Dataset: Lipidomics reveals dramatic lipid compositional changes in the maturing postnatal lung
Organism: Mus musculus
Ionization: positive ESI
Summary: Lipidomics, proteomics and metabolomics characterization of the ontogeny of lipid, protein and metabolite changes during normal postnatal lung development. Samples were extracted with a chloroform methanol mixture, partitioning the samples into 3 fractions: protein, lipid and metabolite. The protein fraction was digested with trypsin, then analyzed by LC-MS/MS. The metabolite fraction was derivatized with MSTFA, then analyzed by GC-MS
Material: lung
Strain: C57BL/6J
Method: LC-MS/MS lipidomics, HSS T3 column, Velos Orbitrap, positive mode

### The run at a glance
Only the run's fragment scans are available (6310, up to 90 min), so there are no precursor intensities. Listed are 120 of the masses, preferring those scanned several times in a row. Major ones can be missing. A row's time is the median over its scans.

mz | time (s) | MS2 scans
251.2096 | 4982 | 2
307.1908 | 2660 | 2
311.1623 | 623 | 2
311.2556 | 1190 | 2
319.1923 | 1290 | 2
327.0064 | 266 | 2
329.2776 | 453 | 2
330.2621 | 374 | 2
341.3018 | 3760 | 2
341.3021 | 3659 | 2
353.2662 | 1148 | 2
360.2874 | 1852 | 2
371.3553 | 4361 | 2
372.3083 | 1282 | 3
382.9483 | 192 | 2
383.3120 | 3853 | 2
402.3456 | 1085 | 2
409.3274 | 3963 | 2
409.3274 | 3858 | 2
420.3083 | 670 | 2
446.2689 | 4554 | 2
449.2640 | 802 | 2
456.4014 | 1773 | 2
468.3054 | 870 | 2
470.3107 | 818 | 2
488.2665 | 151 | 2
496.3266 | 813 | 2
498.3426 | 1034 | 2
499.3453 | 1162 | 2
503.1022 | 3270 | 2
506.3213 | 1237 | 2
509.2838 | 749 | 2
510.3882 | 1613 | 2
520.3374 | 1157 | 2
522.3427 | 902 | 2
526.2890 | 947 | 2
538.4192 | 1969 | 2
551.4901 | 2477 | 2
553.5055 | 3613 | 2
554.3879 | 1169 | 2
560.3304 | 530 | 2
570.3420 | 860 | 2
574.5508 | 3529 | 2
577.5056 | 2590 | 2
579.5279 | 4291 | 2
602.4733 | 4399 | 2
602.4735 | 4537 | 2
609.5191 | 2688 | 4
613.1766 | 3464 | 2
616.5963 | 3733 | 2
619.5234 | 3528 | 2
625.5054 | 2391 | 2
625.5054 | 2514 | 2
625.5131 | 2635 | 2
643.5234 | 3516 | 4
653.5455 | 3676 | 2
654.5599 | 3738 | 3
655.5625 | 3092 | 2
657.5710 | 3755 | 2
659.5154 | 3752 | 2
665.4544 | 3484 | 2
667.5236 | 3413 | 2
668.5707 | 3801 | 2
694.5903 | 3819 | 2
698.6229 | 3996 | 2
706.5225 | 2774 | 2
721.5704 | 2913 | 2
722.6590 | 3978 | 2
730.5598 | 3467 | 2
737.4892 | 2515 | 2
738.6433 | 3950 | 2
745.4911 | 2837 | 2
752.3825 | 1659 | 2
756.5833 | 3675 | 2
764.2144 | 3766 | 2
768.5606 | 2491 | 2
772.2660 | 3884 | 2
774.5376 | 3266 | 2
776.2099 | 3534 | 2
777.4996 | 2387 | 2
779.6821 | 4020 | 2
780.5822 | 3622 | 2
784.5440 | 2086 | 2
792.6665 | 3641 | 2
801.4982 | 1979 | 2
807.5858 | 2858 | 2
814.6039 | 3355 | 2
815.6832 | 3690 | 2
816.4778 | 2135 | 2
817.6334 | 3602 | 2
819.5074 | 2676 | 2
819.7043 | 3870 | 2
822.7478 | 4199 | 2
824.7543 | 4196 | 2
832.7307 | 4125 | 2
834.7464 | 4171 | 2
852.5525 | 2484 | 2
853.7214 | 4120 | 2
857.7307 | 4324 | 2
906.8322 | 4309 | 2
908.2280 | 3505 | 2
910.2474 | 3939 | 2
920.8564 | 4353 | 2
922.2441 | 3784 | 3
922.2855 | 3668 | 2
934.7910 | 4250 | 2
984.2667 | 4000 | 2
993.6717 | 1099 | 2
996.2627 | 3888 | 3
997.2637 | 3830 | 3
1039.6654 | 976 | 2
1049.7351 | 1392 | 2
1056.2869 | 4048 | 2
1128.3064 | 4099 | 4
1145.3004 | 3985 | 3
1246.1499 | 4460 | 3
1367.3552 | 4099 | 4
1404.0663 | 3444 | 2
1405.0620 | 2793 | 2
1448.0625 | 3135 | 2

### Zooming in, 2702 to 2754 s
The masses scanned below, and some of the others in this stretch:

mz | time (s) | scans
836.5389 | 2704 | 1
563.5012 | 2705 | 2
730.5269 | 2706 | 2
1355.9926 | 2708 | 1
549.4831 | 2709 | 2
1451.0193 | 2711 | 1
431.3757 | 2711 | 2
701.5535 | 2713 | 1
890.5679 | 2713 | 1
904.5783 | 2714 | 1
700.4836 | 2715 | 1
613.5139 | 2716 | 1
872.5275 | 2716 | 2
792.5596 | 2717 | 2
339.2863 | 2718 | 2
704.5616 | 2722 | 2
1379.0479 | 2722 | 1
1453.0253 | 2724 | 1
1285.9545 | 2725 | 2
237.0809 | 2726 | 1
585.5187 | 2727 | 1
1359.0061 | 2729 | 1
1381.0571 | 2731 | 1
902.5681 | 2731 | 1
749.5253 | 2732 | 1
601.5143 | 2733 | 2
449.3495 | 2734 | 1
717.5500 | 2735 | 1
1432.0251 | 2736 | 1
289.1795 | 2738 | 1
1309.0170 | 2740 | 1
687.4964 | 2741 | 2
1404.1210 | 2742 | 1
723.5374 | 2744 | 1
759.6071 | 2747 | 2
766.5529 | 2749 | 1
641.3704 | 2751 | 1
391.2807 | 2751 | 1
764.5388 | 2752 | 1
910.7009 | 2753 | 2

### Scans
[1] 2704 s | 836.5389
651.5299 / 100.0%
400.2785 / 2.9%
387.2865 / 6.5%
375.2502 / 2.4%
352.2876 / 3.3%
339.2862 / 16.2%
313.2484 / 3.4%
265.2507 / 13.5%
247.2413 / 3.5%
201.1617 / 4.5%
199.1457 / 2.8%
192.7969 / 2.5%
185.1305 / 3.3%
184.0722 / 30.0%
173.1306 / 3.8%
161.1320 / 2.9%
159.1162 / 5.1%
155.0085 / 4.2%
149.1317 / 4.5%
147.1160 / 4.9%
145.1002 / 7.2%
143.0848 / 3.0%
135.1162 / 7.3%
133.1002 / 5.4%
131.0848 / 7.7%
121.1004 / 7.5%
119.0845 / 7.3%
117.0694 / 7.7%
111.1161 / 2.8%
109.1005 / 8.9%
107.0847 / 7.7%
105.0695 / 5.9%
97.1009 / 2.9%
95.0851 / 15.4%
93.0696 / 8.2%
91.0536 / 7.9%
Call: [M+H]+ of PS 40:6, C46H78NO10P (rule-based lipid annotation). Sum composition; the individual chains are not resolved.
Assigned peaks:
  387.2865 C25H39O3+
  339.2862 C21H39O3+
  265.2507 C18H33O+
  201.1617 C15H21+
  159.1162 C12H15+
  149.1317 C11H17+
  147.1160 C11H15+
  145.1002 C11H13+
  135.1162 C10H15+
  133.1002 C10H13+
  131.0848 C10H11+
  121.1004 C9H13+
  119.0845 C9H11+
  117.0694 C9H9+
  109.1005 C8H13+
  107.0847 C8H11+
  105.0695 C8H9+
  95.0851 C7H11+
  93.0696 C7H9+
  91.0536 C7H7+

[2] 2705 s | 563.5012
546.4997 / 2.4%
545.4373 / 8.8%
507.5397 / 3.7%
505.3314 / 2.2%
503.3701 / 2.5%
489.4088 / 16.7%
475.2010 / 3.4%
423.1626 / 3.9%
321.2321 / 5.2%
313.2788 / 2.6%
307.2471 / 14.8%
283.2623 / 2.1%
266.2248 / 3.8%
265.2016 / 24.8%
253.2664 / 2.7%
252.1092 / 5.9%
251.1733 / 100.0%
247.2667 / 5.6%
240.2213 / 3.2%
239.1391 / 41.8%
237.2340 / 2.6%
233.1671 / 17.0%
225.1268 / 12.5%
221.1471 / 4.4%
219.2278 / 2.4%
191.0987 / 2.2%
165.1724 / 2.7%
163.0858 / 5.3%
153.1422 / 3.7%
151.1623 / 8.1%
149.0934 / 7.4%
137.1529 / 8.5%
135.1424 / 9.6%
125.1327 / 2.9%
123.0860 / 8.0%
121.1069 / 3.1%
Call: Ion formula C36H67O4+; adduct and structure open. A better scan would help confirm this. Some main peaks are unassigned, so the spectrum may be mixed.

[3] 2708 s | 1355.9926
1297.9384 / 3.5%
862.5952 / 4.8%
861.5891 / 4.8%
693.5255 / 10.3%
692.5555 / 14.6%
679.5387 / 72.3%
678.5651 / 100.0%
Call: Tentative composition C72H145N2O16P2+. This ion alone may not settle the call. Some main peaks are unassigned, so the spectrum may be mixed.

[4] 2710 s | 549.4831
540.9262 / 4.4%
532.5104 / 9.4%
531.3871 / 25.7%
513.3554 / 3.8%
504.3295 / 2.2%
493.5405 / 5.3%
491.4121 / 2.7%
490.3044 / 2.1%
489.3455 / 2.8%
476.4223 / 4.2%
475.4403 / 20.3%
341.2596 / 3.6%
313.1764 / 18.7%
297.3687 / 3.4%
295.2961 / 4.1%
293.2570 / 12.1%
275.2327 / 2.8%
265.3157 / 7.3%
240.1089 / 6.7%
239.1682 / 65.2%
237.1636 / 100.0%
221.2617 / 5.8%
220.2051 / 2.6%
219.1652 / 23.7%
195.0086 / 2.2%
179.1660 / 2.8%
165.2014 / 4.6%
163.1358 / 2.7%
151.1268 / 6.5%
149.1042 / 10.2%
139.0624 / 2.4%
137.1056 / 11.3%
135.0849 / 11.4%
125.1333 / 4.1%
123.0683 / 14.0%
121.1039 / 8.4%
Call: Ion formula C35H65O4+; adduct and structure open. A better scan would help confirm this.

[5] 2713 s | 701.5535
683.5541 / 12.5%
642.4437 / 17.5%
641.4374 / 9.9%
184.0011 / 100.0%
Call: Tentative composition C39H78N2O6P+. This ion alone may not settle the call.

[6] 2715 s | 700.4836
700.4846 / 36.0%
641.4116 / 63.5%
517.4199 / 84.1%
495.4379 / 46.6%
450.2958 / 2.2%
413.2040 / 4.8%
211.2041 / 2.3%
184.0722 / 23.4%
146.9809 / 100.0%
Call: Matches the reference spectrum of PC 28:0: C36H72NO8P, ion [M+Na]+.
Assigned peaks:
  700.4846 C36H72NNaO8P+ precursor
  641.4116 C33H63NaO8P+ (C3H9N lost)
  450.2958 C22H45NO6P+
  413.2040 C19H35NaO6P+
  211.2041 C14H27O+
  146.9809 C2H5NaO4P+

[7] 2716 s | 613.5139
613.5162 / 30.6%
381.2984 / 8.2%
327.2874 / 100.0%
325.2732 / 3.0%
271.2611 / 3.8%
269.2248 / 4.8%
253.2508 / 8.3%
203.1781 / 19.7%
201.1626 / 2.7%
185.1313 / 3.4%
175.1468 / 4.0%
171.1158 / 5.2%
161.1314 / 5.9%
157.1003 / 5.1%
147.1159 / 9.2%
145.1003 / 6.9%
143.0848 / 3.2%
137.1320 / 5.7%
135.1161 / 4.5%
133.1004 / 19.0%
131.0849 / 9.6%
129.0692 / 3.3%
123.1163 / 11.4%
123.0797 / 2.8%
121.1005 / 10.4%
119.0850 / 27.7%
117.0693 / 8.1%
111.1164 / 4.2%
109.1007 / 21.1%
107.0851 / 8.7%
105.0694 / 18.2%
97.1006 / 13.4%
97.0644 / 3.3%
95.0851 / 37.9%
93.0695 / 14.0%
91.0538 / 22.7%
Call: Tentative composition C40H69O4+.
Assigned peaks:
  613.5162 C40H69O4+ precursor
  381.2984 C23H41O4+
  327.2874 C20H39O3+
  269.2248 C20H29+
  253.2508 C17H33O+
  203.1781 C15H23+
  175.1468 C13H19+
  171.1158 C13H15+
  161.1314 C12H17+
  157.1003 C12H13+
  147.1159 C11H15+
  145.1003 C11H13+
  137.1320 C10H17+
  135.1161 C10H15+
  133.1004 C10H13+
  131.0849 C10H11+
  123.1163 C9H15+
  121.1005 C9H13+
  119.0850 C9H11+
  117.0693 C9H9+
  111.1164 C8H15+
  109.1007 C8H13+
  107.0851 C8H11+
  105.0694 C8H9+
  97.1006 C7H13+
  95.0851 C7H11+
  93.0695 C7H9+
  91.0538 C7H7+

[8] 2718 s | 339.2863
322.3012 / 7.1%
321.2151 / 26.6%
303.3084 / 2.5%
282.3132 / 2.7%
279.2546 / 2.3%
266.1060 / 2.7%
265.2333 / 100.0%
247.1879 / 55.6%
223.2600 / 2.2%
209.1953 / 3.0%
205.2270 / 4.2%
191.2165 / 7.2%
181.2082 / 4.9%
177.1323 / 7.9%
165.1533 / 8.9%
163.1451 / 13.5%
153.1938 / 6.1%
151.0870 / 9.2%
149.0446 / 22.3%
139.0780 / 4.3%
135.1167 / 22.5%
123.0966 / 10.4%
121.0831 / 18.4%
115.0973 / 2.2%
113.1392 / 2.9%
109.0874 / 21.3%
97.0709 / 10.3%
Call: Ion formula C21H39O3+; adduct and structure open. A better scan would help confirm this. Some main peaks are unassigned, so the spectrum may be mixed.

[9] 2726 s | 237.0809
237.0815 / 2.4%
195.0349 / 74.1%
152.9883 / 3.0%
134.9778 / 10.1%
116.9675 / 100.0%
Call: Likely inorganic or metal-containing ion.

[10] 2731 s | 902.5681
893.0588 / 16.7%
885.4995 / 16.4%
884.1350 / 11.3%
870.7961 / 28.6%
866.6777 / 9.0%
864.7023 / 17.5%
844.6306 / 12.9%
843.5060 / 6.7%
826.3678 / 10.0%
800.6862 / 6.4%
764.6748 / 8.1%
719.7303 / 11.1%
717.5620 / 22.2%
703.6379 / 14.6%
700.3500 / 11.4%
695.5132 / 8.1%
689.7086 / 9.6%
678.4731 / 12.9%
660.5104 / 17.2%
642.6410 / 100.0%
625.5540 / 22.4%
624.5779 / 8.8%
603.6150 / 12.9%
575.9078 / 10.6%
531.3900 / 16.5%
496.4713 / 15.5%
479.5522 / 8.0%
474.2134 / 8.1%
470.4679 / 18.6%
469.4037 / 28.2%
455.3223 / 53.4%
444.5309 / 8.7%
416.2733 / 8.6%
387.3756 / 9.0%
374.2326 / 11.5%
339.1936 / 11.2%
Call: Tentative composition C47H85NO13P+. This ion alone may not settle the call.

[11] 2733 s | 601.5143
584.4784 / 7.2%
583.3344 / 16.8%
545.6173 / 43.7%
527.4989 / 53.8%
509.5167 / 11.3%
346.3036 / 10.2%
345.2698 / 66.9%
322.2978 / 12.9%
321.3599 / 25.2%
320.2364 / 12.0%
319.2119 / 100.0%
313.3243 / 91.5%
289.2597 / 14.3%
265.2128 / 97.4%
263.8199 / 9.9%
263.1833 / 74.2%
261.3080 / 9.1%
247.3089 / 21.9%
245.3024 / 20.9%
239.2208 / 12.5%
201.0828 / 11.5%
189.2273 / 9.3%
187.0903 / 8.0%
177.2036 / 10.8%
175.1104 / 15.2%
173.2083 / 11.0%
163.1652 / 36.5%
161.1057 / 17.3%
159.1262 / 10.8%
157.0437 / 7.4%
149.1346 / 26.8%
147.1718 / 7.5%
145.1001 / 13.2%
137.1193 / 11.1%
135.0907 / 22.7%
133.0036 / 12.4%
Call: Tentative composition C39H69O4+. A better scan would help confirm this. Some main peaks are unassigned, so the spectrum may be mixed.

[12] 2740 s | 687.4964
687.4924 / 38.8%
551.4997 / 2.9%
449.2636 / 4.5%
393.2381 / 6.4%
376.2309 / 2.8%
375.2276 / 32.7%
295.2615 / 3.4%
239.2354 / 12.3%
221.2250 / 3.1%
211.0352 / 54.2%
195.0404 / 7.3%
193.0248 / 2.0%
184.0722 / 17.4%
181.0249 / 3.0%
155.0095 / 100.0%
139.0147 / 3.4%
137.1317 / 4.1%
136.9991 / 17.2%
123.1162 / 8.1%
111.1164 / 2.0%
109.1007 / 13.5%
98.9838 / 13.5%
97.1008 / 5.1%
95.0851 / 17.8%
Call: Fragments with one fitting formula: 123.1162 C9H15+, 109.1007 C8H13+, 97.1008 C7H13+, 95.0851 C7H11+. Tentative formulas, best first: C36H72NaO10+, score 0.09. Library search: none.

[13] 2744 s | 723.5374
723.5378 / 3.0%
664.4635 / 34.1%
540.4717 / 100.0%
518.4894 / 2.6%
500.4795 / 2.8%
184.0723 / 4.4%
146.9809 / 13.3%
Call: A weak lead: SM 34:2;O2, C39H77N2O6P, [M+Na]+.
Assigned peaks:
  723.5378 C39H77N2NaO6P+ precursor
  664.4635 C36H68NNaO6P+ (C3H9N lost)
  540.4717 C34H63NNaO2+ (C5H14NO4P lost)
  146.9809 C2H5NaO4P+

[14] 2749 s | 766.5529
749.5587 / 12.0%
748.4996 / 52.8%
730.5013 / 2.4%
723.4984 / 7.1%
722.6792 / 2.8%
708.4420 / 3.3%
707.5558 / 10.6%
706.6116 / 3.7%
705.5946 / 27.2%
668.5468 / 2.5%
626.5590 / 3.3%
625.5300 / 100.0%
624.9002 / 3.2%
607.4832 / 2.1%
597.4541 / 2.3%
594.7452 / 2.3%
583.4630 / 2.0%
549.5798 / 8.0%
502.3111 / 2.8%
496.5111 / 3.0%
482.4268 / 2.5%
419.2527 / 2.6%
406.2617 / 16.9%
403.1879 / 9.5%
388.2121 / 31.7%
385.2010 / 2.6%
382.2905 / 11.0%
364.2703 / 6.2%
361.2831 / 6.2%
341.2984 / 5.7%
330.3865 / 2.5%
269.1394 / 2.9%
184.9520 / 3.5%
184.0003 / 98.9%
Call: Tentative composition C40H81NO10P+. Class: Glycerophospholipids.
Assigned peaks:
  707.5558 C39H80O8P+ (CHNO2 lost)
  625.5300 C38H74O4P+ (C2H7NO6 lost)
  361.2831 C20H42O3P+
  184.0003 C3H7NO6P+

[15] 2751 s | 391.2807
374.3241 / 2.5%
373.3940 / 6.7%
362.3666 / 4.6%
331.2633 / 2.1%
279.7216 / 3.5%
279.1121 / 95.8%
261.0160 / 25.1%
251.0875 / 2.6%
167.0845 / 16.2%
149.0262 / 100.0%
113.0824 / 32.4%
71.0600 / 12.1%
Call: Tentative composition C24H39O4+. Some main peaks are unassigned, so the spectrum may be mixed.

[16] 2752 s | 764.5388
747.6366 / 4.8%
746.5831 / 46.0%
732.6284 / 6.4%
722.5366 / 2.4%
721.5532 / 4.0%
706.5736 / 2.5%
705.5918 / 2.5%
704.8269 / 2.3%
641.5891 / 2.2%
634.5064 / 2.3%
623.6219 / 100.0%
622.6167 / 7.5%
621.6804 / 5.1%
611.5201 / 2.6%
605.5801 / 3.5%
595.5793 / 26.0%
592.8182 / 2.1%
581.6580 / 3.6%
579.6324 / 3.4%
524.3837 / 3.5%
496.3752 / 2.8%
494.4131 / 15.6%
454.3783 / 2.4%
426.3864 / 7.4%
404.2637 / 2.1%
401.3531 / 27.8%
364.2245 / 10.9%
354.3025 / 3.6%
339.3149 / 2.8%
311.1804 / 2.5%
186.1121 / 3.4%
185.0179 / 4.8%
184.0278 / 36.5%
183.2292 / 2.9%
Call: Tentative composition C40H79NO10P+. Some main peaks are unassigned, so the spectrum may be mixed.

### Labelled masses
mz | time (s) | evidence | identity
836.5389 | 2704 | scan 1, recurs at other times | PS 40:6, C46H78NO10P [M+H]+ (perhaps background, or a peak's tail)
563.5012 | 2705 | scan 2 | probably C36H67O4+ (the spectrum may be mixed)
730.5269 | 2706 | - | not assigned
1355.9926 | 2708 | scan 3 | tentatively C72H145N2O16P2+ (the spectrum may be mixed)
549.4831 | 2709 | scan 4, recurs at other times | probably C35H65O4+ (perhaps background, or a peak's tail)
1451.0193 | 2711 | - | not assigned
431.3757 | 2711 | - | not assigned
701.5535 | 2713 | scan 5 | tentatively C39H78N2O6P+
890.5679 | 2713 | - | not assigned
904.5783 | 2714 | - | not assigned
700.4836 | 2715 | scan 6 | putatively PC 28:0, C36H72NO8P [M+Na]+
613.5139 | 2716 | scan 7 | tentatively C40H69O4+
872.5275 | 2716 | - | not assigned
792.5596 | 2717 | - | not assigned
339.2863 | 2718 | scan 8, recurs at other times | probably C21H39O3+ (the spectrum may be mixed) (perhaps background, or a peak's tail)
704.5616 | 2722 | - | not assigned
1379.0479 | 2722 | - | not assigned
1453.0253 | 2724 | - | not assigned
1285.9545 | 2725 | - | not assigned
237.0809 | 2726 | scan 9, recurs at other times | probably an inorganic or metal-containing ion (perhaps background, or a peak's tail)
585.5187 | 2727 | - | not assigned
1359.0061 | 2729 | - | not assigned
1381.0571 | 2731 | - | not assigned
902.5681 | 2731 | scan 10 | tentatively C47H85NO13P+
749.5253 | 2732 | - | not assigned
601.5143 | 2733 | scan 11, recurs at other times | tentatively C39H69O4+ (the spectrum may be mixed) (perhaps background, or a peak's tail)
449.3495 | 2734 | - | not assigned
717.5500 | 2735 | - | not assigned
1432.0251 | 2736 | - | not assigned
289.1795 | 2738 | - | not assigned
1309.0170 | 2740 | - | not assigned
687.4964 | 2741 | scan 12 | not assigned
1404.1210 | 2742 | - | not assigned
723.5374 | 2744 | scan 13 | tentatively SM 34:2;O2, C39H77N2O6P [M+Na]+
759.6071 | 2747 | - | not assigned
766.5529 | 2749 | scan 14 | tentatively C40H81NO10P+
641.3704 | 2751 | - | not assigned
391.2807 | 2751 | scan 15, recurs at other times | tentatively C24H39O4+ (the spectrum may be mixed) (perhaps background, or a peak's tail)
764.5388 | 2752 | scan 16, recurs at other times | tentatively C40H79NO10P+ (the spectrum may be mixed) (perhaps background, or a peak's tail)
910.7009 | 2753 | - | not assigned